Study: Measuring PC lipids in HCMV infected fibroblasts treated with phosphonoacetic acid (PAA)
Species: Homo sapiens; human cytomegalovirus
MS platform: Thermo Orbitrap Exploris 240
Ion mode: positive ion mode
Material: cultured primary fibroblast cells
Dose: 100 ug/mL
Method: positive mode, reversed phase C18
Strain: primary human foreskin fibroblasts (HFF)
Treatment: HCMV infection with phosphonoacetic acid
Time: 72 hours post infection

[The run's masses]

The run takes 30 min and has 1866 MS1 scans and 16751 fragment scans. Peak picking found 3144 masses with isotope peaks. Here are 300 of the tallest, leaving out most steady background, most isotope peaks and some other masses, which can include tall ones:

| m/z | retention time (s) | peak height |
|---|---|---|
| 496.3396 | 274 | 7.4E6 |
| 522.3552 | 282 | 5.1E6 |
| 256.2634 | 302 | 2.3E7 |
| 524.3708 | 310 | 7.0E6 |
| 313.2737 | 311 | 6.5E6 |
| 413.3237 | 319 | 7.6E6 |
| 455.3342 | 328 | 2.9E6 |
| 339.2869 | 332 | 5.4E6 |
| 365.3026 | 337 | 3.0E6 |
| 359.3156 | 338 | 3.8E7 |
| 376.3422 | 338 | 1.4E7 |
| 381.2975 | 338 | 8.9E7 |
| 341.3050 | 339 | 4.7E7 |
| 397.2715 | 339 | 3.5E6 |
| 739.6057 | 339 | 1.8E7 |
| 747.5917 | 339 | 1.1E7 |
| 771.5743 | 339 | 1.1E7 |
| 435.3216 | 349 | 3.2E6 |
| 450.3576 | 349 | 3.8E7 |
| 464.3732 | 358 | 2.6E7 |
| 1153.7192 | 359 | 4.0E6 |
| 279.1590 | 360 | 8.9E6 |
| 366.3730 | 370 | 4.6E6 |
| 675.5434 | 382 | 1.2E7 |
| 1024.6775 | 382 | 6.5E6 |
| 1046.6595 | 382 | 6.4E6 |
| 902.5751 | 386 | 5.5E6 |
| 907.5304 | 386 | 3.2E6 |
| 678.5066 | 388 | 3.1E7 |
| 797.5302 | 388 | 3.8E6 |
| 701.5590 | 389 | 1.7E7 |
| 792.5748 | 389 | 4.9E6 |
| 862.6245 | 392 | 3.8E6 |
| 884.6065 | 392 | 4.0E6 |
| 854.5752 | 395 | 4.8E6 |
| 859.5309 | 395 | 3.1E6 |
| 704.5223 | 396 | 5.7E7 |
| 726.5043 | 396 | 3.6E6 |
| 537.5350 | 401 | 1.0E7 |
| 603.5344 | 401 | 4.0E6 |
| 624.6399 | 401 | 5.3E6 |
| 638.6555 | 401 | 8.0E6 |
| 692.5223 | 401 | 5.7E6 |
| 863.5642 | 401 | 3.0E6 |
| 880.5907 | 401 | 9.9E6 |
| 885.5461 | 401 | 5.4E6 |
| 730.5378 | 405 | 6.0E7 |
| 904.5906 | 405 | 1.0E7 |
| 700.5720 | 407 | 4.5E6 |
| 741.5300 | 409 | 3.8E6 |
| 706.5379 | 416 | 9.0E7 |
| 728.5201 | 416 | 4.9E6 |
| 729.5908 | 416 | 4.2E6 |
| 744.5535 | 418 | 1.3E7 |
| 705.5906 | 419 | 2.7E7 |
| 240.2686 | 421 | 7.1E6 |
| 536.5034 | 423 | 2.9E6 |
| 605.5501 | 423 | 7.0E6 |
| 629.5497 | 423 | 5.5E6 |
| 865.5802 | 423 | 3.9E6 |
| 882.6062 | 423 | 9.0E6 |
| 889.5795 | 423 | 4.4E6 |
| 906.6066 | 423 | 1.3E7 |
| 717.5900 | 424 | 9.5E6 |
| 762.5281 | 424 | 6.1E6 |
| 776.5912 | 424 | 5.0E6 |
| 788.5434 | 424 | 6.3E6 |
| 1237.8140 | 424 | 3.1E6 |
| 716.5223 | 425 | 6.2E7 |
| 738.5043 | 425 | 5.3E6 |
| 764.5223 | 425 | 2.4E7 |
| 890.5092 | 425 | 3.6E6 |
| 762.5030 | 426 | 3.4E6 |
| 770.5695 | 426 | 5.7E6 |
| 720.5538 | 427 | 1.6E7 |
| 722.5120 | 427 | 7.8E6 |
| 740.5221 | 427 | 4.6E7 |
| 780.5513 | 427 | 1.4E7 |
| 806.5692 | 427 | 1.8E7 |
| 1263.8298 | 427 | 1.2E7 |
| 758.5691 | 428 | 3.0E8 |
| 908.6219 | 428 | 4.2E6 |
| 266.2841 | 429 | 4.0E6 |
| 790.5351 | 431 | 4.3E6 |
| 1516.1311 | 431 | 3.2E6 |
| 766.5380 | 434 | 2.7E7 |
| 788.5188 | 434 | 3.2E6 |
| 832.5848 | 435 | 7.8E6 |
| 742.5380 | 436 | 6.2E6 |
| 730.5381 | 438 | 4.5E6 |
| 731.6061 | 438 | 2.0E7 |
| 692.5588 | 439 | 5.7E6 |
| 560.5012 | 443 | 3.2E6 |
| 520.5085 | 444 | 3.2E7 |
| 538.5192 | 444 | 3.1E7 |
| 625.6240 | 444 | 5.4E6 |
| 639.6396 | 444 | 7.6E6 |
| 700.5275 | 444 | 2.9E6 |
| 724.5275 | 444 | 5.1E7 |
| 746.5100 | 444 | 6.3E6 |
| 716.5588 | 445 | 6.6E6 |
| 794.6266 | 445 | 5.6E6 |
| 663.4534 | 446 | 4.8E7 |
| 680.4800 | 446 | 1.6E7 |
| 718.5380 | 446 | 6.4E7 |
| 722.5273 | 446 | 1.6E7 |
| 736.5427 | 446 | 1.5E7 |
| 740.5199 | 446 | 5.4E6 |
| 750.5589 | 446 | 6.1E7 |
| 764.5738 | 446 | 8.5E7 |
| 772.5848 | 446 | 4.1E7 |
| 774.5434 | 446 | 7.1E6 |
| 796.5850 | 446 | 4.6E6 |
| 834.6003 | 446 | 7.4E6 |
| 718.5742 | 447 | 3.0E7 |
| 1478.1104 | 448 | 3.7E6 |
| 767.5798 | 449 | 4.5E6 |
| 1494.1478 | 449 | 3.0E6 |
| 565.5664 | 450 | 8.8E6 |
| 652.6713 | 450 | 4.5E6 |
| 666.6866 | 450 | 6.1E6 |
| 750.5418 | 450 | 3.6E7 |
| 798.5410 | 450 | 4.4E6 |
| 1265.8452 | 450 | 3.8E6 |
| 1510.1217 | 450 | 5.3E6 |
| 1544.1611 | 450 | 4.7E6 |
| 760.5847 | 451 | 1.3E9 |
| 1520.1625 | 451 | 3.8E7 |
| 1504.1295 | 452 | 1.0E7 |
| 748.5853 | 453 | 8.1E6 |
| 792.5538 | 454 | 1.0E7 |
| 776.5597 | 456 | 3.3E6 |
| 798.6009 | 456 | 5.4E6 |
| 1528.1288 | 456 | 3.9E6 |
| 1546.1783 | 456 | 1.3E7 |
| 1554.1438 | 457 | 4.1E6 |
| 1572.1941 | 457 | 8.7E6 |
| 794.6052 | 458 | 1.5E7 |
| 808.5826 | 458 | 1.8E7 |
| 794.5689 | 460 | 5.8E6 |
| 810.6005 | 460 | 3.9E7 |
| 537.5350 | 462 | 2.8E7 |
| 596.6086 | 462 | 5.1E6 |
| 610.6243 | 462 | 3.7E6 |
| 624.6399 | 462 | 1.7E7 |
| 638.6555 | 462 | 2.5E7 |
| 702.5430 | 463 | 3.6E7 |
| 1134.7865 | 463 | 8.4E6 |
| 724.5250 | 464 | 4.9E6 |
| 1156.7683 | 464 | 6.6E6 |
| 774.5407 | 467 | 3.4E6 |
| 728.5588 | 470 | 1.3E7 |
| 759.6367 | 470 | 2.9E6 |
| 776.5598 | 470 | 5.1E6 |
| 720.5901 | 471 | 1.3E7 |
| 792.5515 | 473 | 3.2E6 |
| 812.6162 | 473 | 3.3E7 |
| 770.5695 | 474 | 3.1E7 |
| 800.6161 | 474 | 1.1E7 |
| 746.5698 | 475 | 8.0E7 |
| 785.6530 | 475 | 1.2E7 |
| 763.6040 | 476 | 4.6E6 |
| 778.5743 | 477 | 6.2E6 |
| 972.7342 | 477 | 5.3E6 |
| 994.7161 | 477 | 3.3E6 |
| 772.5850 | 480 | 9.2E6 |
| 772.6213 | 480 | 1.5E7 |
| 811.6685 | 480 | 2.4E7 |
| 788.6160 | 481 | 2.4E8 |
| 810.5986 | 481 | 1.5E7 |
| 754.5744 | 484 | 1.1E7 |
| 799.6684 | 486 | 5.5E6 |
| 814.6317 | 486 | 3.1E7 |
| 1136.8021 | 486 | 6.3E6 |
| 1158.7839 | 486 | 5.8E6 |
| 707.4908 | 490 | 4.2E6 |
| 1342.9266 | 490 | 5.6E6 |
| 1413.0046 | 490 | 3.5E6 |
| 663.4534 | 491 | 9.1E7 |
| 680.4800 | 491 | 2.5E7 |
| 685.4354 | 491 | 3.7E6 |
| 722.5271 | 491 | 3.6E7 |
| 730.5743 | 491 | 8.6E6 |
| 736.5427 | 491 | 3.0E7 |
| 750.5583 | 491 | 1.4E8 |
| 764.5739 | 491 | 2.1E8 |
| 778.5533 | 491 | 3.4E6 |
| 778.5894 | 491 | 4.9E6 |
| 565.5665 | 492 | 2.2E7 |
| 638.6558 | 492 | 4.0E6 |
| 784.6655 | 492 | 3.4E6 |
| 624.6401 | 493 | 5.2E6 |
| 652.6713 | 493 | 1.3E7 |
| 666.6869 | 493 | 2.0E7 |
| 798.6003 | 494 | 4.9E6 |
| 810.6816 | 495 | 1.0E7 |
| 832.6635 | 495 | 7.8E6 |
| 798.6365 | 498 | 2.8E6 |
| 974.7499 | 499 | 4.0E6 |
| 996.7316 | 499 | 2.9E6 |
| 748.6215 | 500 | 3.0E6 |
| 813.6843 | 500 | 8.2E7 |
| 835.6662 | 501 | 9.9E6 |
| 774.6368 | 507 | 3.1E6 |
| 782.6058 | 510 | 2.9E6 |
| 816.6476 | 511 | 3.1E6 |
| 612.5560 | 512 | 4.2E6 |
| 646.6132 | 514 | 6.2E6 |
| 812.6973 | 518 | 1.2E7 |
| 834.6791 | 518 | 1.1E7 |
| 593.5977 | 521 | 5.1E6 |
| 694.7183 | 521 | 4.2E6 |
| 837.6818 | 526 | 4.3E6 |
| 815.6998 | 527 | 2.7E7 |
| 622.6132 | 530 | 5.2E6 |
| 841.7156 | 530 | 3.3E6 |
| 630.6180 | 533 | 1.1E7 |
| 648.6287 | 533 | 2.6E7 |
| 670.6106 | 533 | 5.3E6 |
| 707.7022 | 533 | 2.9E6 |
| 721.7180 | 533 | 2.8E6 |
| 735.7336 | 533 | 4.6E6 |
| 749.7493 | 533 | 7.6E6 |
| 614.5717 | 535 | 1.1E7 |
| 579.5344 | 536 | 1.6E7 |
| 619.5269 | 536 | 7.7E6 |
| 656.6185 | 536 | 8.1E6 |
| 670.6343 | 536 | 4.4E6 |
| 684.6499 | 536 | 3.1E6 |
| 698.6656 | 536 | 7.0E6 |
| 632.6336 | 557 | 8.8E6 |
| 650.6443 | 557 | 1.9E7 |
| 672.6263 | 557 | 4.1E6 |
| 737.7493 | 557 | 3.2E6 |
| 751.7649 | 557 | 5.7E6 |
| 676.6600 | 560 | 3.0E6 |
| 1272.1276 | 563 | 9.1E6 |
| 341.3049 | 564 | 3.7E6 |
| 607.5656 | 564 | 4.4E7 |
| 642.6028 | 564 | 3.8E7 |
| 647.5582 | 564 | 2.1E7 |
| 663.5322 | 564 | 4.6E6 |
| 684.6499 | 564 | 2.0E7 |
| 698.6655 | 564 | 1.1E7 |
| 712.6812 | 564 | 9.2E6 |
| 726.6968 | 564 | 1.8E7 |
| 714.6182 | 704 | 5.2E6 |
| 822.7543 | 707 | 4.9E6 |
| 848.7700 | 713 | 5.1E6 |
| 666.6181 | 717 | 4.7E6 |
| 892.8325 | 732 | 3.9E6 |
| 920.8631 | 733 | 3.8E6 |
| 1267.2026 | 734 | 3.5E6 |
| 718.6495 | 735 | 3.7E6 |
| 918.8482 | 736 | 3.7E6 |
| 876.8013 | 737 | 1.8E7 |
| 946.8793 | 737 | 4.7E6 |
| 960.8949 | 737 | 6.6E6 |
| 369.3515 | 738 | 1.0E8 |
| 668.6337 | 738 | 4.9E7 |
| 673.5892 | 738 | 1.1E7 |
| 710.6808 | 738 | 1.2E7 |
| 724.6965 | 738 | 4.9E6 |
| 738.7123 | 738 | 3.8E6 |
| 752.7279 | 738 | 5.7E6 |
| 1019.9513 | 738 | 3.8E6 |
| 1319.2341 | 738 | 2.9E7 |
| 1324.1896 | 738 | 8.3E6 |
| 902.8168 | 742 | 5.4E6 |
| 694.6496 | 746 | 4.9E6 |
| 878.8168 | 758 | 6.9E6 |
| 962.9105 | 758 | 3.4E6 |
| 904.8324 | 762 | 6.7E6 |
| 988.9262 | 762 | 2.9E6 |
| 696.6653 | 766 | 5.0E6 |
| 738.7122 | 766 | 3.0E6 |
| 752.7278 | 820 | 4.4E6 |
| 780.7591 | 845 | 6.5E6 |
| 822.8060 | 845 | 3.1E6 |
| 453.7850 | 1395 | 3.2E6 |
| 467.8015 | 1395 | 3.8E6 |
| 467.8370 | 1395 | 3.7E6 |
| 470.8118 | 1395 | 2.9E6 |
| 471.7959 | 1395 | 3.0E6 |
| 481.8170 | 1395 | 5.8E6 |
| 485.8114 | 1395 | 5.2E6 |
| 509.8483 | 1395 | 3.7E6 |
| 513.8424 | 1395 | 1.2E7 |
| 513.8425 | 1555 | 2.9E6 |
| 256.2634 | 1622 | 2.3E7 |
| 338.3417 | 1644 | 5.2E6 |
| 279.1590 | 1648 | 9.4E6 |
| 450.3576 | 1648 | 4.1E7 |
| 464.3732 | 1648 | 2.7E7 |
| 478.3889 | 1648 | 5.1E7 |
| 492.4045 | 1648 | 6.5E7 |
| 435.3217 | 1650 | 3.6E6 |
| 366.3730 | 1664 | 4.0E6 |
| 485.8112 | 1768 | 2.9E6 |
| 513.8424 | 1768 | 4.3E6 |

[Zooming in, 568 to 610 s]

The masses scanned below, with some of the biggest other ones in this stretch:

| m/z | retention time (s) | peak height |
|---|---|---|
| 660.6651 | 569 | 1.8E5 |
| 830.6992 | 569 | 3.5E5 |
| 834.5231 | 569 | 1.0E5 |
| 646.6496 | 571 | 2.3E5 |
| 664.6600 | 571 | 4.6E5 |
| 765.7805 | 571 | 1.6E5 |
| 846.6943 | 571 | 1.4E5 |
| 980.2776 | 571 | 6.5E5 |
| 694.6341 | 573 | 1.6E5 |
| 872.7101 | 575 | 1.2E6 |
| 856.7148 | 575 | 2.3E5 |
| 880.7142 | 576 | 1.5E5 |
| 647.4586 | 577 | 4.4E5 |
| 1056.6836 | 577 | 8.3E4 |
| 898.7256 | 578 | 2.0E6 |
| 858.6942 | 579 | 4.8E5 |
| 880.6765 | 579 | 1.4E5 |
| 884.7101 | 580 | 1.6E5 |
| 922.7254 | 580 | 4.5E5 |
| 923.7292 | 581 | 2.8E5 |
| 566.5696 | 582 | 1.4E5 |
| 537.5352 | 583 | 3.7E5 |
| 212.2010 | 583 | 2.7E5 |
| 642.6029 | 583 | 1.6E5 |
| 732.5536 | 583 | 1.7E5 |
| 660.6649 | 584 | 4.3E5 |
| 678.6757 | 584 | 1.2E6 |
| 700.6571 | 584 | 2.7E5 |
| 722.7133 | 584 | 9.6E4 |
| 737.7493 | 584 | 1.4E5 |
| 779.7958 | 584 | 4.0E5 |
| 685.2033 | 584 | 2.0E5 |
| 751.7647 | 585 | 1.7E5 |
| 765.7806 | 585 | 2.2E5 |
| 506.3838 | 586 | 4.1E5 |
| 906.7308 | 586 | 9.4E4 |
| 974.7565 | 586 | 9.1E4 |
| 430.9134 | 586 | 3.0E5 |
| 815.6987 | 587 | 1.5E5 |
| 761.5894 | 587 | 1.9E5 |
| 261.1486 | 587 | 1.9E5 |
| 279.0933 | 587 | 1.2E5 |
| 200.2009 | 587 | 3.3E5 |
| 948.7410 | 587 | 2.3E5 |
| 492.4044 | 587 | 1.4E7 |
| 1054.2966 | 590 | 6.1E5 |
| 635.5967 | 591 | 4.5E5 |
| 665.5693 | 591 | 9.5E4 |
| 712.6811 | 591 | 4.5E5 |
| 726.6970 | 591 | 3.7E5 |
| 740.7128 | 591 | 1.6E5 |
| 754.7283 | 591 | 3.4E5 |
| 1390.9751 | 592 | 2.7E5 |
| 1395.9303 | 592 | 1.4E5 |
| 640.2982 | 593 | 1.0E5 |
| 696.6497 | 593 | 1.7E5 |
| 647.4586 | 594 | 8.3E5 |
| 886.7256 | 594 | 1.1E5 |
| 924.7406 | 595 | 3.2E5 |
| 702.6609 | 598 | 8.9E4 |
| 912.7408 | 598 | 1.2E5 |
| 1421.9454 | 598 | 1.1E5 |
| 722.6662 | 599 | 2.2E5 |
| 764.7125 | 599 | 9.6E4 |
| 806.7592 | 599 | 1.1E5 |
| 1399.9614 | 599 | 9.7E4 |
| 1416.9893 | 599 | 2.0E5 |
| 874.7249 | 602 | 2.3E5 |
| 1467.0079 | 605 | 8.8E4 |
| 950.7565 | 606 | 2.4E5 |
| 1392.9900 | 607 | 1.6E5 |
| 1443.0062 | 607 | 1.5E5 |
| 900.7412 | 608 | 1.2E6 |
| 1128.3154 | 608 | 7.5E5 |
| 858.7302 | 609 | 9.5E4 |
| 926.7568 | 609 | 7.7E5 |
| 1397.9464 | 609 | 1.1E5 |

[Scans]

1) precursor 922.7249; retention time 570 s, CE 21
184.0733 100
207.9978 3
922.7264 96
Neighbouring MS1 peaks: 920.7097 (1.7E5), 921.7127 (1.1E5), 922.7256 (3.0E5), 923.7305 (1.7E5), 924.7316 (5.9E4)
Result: Lipid: PC 46:4 (C54H100NO8P, [M+H]+).
Peak assignments:
  922.7264: C54H101NO8P+ precursor
  184.0733: C5H15NO4P+

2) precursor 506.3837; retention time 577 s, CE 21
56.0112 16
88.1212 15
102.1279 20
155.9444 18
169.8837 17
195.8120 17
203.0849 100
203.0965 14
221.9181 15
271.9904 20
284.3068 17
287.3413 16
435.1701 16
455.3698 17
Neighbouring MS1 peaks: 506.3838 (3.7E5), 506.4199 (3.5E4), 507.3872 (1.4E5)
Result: Best ion formula, uncertain: C30H52NO5+. A better scan would help confirm this.

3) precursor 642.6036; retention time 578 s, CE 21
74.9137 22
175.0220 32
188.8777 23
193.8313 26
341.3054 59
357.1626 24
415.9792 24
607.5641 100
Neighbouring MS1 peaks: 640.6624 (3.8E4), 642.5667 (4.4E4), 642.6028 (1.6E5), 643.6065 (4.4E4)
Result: [M+NH4]+ of DG 18:0_18:0, C39H76O5 (rule-based lipid annotation).
Peak assignments:
  607.5641: C39H75O4+
  341.3054: C21H41O3+

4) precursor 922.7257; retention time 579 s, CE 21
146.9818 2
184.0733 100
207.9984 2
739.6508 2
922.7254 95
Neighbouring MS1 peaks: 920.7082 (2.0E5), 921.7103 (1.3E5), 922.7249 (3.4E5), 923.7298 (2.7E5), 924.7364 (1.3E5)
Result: Likely formula C54H100NO8P ([M+H]+, ion C54H101NO8P+). Estimated probability 0.72. Likely class: Glycerophospholipids.
Peak assignments:
  922.7254: C54H101NO8P+ precursor
  184.0733: C5H15NO4P+

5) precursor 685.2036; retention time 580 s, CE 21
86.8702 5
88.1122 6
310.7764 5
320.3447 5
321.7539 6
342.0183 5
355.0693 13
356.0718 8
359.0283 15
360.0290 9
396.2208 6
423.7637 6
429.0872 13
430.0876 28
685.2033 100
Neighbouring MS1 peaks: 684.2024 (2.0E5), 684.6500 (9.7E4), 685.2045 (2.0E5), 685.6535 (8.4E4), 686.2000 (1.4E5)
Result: Likely siloxane background ion. Estimated probability 0.95. The spectrum may be mixed.

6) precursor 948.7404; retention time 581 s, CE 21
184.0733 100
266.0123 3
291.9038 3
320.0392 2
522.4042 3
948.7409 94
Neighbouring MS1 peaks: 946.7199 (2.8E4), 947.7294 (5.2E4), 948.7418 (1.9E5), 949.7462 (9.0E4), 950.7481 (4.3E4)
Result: Tentatively the lipid PC 48:5 (C56H102NO8P, [M+H]+). Estimated probability 0.54.
Peak assignments:
  948.7409: C56H103NO8P+ precursor
  184.0733: C5H15NO4P+

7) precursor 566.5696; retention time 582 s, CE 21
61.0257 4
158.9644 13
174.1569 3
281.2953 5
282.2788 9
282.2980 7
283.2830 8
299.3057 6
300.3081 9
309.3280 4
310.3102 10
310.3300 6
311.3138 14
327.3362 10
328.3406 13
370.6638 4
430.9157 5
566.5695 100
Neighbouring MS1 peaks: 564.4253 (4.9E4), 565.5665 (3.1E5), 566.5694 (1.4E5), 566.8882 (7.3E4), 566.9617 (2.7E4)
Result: The ion is C36H73N2O2+. What was isolated is the M+1 isotope of that ion.

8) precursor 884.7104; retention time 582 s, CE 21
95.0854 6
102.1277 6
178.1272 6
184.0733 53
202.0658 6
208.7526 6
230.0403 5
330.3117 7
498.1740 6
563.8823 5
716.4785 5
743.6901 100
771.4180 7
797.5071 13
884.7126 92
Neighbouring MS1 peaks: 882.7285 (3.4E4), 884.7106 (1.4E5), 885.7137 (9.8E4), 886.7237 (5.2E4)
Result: Best ion formula, uncertain: C51H99NO8P+. Estimated probability 0.83. Likely class: Glycerophospholipids.
Peak assignments:
  884.7126: C51H99NO8P+ precursor
  743.6901: C49H91O4+
  202.0658: C15H8N+
  184.0733: C5H15NO4P+
  102.1277: C6H16N+
  95.0854: C7H11+

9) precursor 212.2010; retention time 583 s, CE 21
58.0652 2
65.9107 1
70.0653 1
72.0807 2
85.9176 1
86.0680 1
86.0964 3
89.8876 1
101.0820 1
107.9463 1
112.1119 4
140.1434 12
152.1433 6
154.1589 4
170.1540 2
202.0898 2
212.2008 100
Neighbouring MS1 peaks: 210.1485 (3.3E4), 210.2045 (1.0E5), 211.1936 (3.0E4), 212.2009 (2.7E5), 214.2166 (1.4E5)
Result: The ion is C13H26NO+. Estimated probability 0.99.
Peak assignments:
  212.2008: C13H26NO+ precursor
  170.1540: C10H20NO+
  154.1589: C10H20N+
  152.1433: C10H18N+
  140.1434: C9H18N+
  112.1119: C7H14N+
  86.0964: C5H12N+
  72.0807: C4H10N+
  70.0653: C4H8N+
  58.0652: C3H8N+

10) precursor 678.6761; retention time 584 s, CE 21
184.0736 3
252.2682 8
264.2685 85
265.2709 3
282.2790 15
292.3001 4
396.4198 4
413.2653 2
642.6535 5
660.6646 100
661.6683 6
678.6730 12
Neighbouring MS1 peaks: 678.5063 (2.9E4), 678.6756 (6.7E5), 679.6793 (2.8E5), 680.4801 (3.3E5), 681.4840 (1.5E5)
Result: Cer 18:1;O2/26:0, C44H87NO3, [M+H]+; ceramide by its class-specific fragments.
Peak assignments:
  678.6730: C44H88NO3+ precursor
  660.6646: C44H86NO2+
  642.6535: C44H84NO+
  282.2790: C18H36NO+
  264.2685: C18H34N+
  252.2682: C17H34N+

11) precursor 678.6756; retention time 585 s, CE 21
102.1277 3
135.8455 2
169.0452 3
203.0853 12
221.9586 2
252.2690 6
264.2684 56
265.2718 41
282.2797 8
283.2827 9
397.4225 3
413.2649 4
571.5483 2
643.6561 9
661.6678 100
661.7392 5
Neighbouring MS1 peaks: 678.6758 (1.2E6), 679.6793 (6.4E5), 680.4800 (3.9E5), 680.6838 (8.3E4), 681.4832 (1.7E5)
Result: ceramide; Cer 18:1;O2/26:0; C44H87NO3; [M+H]+.
Peak assignments:
  282.2797: C18H36NO+
  264.2684: C18H34N+
  252.2690: C17H34N+

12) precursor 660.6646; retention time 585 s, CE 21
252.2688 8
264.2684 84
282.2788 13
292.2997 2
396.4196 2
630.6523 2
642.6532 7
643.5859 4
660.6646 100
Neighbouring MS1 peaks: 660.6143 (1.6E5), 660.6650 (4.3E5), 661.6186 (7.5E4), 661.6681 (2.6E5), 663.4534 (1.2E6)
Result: Comes out with scan 10, and together they fit one molecule, C44H87NO3, as [M+H]+ there and [M+H-H2O]+ here. So this ion is probably C44H86NO2+.
Peak assignments:
  660.6646: C44H86NO2+ precursor
  642.6532: C44H84NO+
  282.2788: C18H36NO+
  264.2684: C18H34N+
  252.2688: C17H34N+

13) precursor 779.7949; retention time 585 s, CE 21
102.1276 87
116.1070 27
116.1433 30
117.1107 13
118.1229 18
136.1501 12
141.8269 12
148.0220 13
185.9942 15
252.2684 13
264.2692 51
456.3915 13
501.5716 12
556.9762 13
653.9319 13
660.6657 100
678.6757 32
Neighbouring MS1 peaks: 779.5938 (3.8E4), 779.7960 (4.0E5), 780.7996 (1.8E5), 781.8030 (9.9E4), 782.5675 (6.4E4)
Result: No confident match or formula.

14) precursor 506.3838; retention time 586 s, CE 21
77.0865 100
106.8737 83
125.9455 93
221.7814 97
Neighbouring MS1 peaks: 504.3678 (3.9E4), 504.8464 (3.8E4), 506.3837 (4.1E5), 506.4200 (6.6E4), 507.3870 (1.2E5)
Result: Best ion formula, uncertain: C30H52NO5+. Some main peaks are unassigned, so the spectrum may be mixed.

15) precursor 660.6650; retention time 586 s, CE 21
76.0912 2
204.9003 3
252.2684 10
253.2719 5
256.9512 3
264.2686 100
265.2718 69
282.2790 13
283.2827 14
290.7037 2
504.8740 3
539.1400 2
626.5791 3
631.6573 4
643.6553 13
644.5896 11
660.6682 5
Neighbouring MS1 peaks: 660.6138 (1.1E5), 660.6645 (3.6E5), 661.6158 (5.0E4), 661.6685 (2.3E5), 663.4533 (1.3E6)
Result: Appears at about the same time as scan 10, and together they fit one molecule, C44H87NO3, as [M+H]+ there and [M+H-H2O]+ here. That would make the ion C44H86NO2+.
Peak assignments:
  660.6682: C44H86NO2+ precursor
  282.2790: C18H36NO+
  264.2686: C18H34N+
  252.2684: C17H34N+

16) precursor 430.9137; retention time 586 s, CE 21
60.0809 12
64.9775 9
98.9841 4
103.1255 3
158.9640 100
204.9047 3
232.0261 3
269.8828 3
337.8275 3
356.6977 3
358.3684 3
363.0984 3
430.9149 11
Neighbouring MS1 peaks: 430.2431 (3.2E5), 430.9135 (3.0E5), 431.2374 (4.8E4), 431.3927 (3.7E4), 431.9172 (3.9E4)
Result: Likely salt cluster ion. A better scan would help confirm this. Estimated probability 0.78. The spectrum may be mixed.

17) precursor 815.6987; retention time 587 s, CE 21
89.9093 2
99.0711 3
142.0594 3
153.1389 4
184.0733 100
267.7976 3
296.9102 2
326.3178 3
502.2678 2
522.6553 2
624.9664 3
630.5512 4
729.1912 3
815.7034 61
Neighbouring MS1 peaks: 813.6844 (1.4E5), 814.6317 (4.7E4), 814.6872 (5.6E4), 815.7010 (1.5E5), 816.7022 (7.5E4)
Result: Lipid: SM 42:1;O2 (C47H95N2O6P, [M+H]+). Only the total of carbons and double bonds is known.
Peak assignments:
  815.7034: C47H96N2O6P+ precursor
  184.0733: C5H15NO4P+

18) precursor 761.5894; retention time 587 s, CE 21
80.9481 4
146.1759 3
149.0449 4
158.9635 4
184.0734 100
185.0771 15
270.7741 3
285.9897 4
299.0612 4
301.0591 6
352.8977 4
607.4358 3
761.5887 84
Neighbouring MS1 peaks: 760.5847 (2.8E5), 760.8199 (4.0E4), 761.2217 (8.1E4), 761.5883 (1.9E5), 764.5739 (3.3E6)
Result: Lipid PC 34:1 (C42H82NO8P, [M+H]+); chains and positions are not fixed. What was isolated is the M+1 isotope of that ion. Estimated probability 0.90.

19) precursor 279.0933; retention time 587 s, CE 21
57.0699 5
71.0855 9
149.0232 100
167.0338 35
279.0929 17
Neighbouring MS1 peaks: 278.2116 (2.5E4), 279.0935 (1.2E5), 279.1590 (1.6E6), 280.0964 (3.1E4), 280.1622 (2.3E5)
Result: Best ion formula, uncertain: C18H16OP+. The call may need more than this one scan. Some main peaks are unassigned, so the spectrum may be mixed. The spectrum may be mixed.

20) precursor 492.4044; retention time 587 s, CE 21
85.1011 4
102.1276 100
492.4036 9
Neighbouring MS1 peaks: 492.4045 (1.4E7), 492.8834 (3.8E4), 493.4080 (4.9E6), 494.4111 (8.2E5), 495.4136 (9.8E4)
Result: [M+H]+ of C30H53NO4; best candidate, uncertain: CCCCCCNC(=O)CCC(C)C1CCC2C3C(O)CC4CC(O)CCC4(C)C3CC(O)C12C. Estimated probability 0.51.
Peak assignments:
  492.4036: C30H54NO4+ precursor
  102.1276: C6H16N+
  85.1011: C6H13+
Chance of each structure for C30H53NO4 [M+H]+:
  CCCCCCNC(=O)CCC(C)C1CCC2C3C(O)CC4CC(O)CCC4(C)C3CC(O)C12C, p=51%
  CCCCCCNC(=O)CCC(C)C1CCC2C3C(O)C(O)C4CC(O)CCC4(C)C3CCC12C (in silico), p=4%
  something else, p=45%

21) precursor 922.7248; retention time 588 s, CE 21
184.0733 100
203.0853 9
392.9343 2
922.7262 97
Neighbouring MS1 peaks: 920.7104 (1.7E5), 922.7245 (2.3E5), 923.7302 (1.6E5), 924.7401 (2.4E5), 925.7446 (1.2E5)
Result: phosphatidylcholine; PC 46:4; C54H100NO8P; [M+H]+.
Peak assignments:
  922.7262: C54H101NO8P+ precursor
  203.0853: C16H11+
  184.0733: C5H15NO4P+

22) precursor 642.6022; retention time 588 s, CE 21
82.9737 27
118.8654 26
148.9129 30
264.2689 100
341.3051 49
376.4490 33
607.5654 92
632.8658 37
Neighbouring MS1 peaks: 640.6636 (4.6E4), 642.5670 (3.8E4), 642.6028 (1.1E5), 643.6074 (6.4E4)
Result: Best ion formula, uncertain: C39H80NO5+. Estimated probability 0.83. Likely class: Glycerolipids.
Peak assignments:
  607.5654: C39H75O4+
  341.3051: C21H41O3+
  264.2689: C18H34N+

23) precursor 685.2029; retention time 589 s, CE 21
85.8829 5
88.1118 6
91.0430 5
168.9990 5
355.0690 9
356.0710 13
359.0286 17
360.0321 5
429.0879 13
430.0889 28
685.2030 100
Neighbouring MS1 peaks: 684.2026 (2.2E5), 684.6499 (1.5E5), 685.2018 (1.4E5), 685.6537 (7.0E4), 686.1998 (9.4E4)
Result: Likely siloxane background ion. Estimated probability 0.95. The spectrum may be mixed.

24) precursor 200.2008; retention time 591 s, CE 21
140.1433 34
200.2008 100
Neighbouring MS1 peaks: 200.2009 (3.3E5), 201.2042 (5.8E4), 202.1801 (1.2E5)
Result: Likely formula C12H25NO ([M+H]+, ion C12H26NO+). Estimated probability 0.76.
Peak assignments:
  200.2008: C12H26NO+ precursor
  140.1433: C9H18N+

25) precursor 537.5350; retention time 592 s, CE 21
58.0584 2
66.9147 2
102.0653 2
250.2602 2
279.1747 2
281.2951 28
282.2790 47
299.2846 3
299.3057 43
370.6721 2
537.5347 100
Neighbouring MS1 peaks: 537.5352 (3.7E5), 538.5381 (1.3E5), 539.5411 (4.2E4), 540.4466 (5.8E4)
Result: [M+H]+ of C34H68N2O2; probably N-[2-(hexadecanoylamino)ethyl]hexadecanamide, CCCCCCCCCCCCCCCC(=O)NCCNC(=O)CCCCCCCCCCCCCCC or a near isomer. Estimated probability 0.71. Likely class: Fatty Acyls.
Peak assignments:
  537.5347: C34H69N2O2+ precursor
  299.3057: C18H39N2O+
  282.2790: C18H36NO+
  281.2951: C18H37N2+

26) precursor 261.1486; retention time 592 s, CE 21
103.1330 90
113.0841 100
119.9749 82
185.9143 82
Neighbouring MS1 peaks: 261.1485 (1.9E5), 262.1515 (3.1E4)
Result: Best ion formula, uncertain: C16H21O3+. A better scan would help confirm this.

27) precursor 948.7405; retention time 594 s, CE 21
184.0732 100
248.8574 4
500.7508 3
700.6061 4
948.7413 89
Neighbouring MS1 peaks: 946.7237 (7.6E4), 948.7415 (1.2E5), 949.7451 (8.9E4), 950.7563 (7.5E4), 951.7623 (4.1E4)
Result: Likely formula C56H102NO8P ([M+H]+, ion C56H103NO8P+). Estimated probability 0.81.
Peak assignments:
  948.7413: C56H103NO8P+ precursor
  184.0732: C5H15NO4P+

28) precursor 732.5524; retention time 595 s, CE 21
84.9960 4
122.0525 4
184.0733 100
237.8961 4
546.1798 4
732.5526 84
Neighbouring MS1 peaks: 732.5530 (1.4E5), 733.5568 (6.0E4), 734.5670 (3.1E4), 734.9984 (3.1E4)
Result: Level 3: PC 32:1 | C40H78NO8P | [M+H]+.
Peak assignments:
  732.5526: C40H79NO8P+ precursor
  184.0733: C5H15NO4P+

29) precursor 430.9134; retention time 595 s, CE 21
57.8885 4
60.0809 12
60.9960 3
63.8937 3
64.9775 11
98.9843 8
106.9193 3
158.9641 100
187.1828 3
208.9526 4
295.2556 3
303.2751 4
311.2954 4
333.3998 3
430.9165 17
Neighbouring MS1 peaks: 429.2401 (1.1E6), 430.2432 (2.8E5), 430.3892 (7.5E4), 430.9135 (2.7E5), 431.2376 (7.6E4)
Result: Likely salt cluster ion. A better scan would help confirm this. Estimated probability 0.78. The spectrum may be mixed.

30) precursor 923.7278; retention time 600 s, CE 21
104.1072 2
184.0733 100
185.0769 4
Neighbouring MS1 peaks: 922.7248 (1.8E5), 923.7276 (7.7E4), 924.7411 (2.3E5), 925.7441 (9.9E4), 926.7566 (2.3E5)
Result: Probably PC 46:4, C54H100NO8P, as [M+H]+. What was isolated is the M+1 isotope of that ion. Estimated probability 0.76.

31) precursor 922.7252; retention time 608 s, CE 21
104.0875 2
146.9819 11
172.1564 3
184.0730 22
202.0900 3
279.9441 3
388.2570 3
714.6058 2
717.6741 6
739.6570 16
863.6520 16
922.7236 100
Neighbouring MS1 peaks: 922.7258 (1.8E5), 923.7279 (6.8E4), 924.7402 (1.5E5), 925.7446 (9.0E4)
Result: Likely formula C54H100NO8P ([M+H]+, ion C54H101NO8P+). A better scan would help confirm this. Estimated probability 0.76.
Peak assignments:
  922.7236: C54H101NO8P+ precursor
  863.6520: C51H92O8P+
  717.6741: C47H89O4+
  714.6058: C46H83O3P+•
  184.0730: C5H15NO4P+

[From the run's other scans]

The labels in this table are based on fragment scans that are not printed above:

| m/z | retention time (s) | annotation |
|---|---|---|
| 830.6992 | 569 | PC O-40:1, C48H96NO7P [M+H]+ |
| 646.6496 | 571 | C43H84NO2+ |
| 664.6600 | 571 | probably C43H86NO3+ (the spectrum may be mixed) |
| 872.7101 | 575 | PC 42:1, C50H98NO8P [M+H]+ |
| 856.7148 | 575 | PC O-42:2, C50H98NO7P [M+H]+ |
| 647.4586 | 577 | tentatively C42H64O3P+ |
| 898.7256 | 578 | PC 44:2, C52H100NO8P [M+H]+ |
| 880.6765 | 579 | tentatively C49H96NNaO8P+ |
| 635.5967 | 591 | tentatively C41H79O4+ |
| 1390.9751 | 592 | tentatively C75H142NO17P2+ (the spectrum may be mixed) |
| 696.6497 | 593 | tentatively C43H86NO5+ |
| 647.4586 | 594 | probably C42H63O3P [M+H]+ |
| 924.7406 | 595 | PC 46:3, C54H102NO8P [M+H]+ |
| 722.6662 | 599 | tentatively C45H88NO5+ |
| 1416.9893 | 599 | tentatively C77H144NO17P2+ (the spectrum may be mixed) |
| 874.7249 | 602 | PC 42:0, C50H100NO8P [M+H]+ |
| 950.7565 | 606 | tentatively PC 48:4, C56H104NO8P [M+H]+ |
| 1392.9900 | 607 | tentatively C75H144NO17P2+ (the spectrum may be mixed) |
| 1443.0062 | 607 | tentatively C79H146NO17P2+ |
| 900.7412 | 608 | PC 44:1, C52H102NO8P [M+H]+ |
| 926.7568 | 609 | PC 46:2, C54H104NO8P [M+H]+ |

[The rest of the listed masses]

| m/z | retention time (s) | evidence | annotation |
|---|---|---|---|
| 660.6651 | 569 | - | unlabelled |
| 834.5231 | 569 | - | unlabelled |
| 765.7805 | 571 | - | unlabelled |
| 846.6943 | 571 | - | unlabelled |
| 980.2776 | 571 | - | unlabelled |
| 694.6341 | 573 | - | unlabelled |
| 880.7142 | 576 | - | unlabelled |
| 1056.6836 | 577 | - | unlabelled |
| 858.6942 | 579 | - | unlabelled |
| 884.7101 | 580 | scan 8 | tentatively C51H99NO8P+ |
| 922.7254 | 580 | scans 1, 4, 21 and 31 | PC 46:4, C54H100NO8P [M+H]+ |
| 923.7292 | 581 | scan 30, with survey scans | probably an isotope peak of 922.7254 |
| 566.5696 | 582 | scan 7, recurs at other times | perhaps an isotope peak of C36H73N2O2+ (perhaps background, or a peak's tail) |
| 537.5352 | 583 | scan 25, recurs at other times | likely N-[2-(hexadecanoylamino)ethyl]hexadecanamide or an isomer, C34H68N2O2 [M+H]+, usually a lab contaminant (perhaps background, or a peak's tail) |
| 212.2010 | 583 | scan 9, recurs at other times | C13H26NO+ (perhaps background, or a peak's tail) |
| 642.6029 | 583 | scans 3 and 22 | DG 18:0_18:0, C39H76O5 [M+NH4]+ |
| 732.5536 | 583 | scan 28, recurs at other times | PC 32:1, C40H78NO8P [M+H]+ (perhaps background, or a peak's tail) |
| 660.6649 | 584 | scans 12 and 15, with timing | probably [M+H-H2O]+ of the molecule that gives 678.6757 (Cer 18:1;O2/26:0) |
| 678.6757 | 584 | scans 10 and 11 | Cer 18:1;O2/26:0, C44H87NO3 [M+H]+ |
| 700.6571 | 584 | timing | probably [M+Na]+ of the molecule that gives 678.6757 (Cer 18:1;O2/26:0) |
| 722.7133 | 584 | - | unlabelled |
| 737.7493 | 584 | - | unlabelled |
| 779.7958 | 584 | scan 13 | unlabelled |
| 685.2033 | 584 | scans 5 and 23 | probably a siloxane background ion |
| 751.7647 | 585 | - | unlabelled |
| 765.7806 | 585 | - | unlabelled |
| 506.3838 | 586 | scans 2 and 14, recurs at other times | tentatively C30H52NO5+ (perhaps background, or a peak's tail) |
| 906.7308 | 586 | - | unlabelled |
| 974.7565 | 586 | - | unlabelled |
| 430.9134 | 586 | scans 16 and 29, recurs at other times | probably a salt cluster ion (perhaps background, or a peak's tail) |
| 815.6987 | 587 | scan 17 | SM 42:1;O2, C47H95N2O6P [M+H]+ |
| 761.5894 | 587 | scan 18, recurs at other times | perhaps an isotope peak of C42H83NO8P+ (perhaps background, or a peak's tail) |
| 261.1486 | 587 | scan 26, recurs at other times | tentatively C16H21O3+ (perhaps background, or a peak's tail) |
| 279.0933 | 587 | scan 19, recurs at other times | tentatively C18H16OP+ (the spectrum may be mixed) (perhaps background, or a peak's tail) |
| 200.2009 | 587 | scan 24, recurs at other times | probably C12H25NO [M+H]+ (perhaps background, or a peak's tail) |
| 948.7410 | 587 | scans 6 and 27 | tentatively PC 48:5, C56H102NO8P [M+H]+ |
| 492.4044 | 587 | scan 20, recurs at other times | tentatively CCCCCCNC(=O)CCC(C)C1CCC2C3C(O)CC4CC(O)CCC4(C)C3CC(O)C12C, C30H53NO4 [M+H]+ (perhaps background, or a peak's tail) |
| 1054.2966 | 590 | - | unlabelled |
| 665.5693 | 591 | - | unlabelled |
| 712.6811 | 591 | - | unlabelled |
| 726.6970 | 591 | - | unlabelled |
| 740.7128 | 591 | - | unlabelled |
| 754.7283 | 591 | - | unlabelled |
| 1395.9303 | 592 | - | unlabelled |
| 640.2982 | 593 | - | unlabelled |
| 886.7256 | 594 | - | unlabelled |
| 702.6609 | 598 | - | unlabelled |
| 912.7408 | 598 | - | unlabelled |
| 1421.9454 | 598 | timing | probably [M+Na]+ of the molecule that gives 1416.9893 (tentatively C77H140O17P2) |
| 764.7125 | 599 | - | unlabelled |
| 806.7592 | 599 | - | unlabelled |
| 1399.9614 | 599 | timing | probably [M+H]+ of the molecule that gives 1416.9893 (tentatively C77H140O17P2) |
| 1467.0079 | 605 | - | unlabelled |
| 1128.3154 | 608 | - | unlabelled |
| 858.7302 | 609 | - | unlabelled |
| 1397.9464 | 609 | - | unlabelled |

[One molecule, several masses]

- At 584 s, 3 masses probably come from one molecule, Cer 18:1;O2/26:0 (C44H87NO3): 678.6757 [M+H]+, 700.6571 [M+Na]+ and 660.6649 [M+H-H2O]+.
- At 599 s, 3 masses probably come from one molecule, C77H140O17P2: 1416.9893 [M+NH4]+, 1399.9614 [M+H]+ and 1421.9454 [M+Na]+.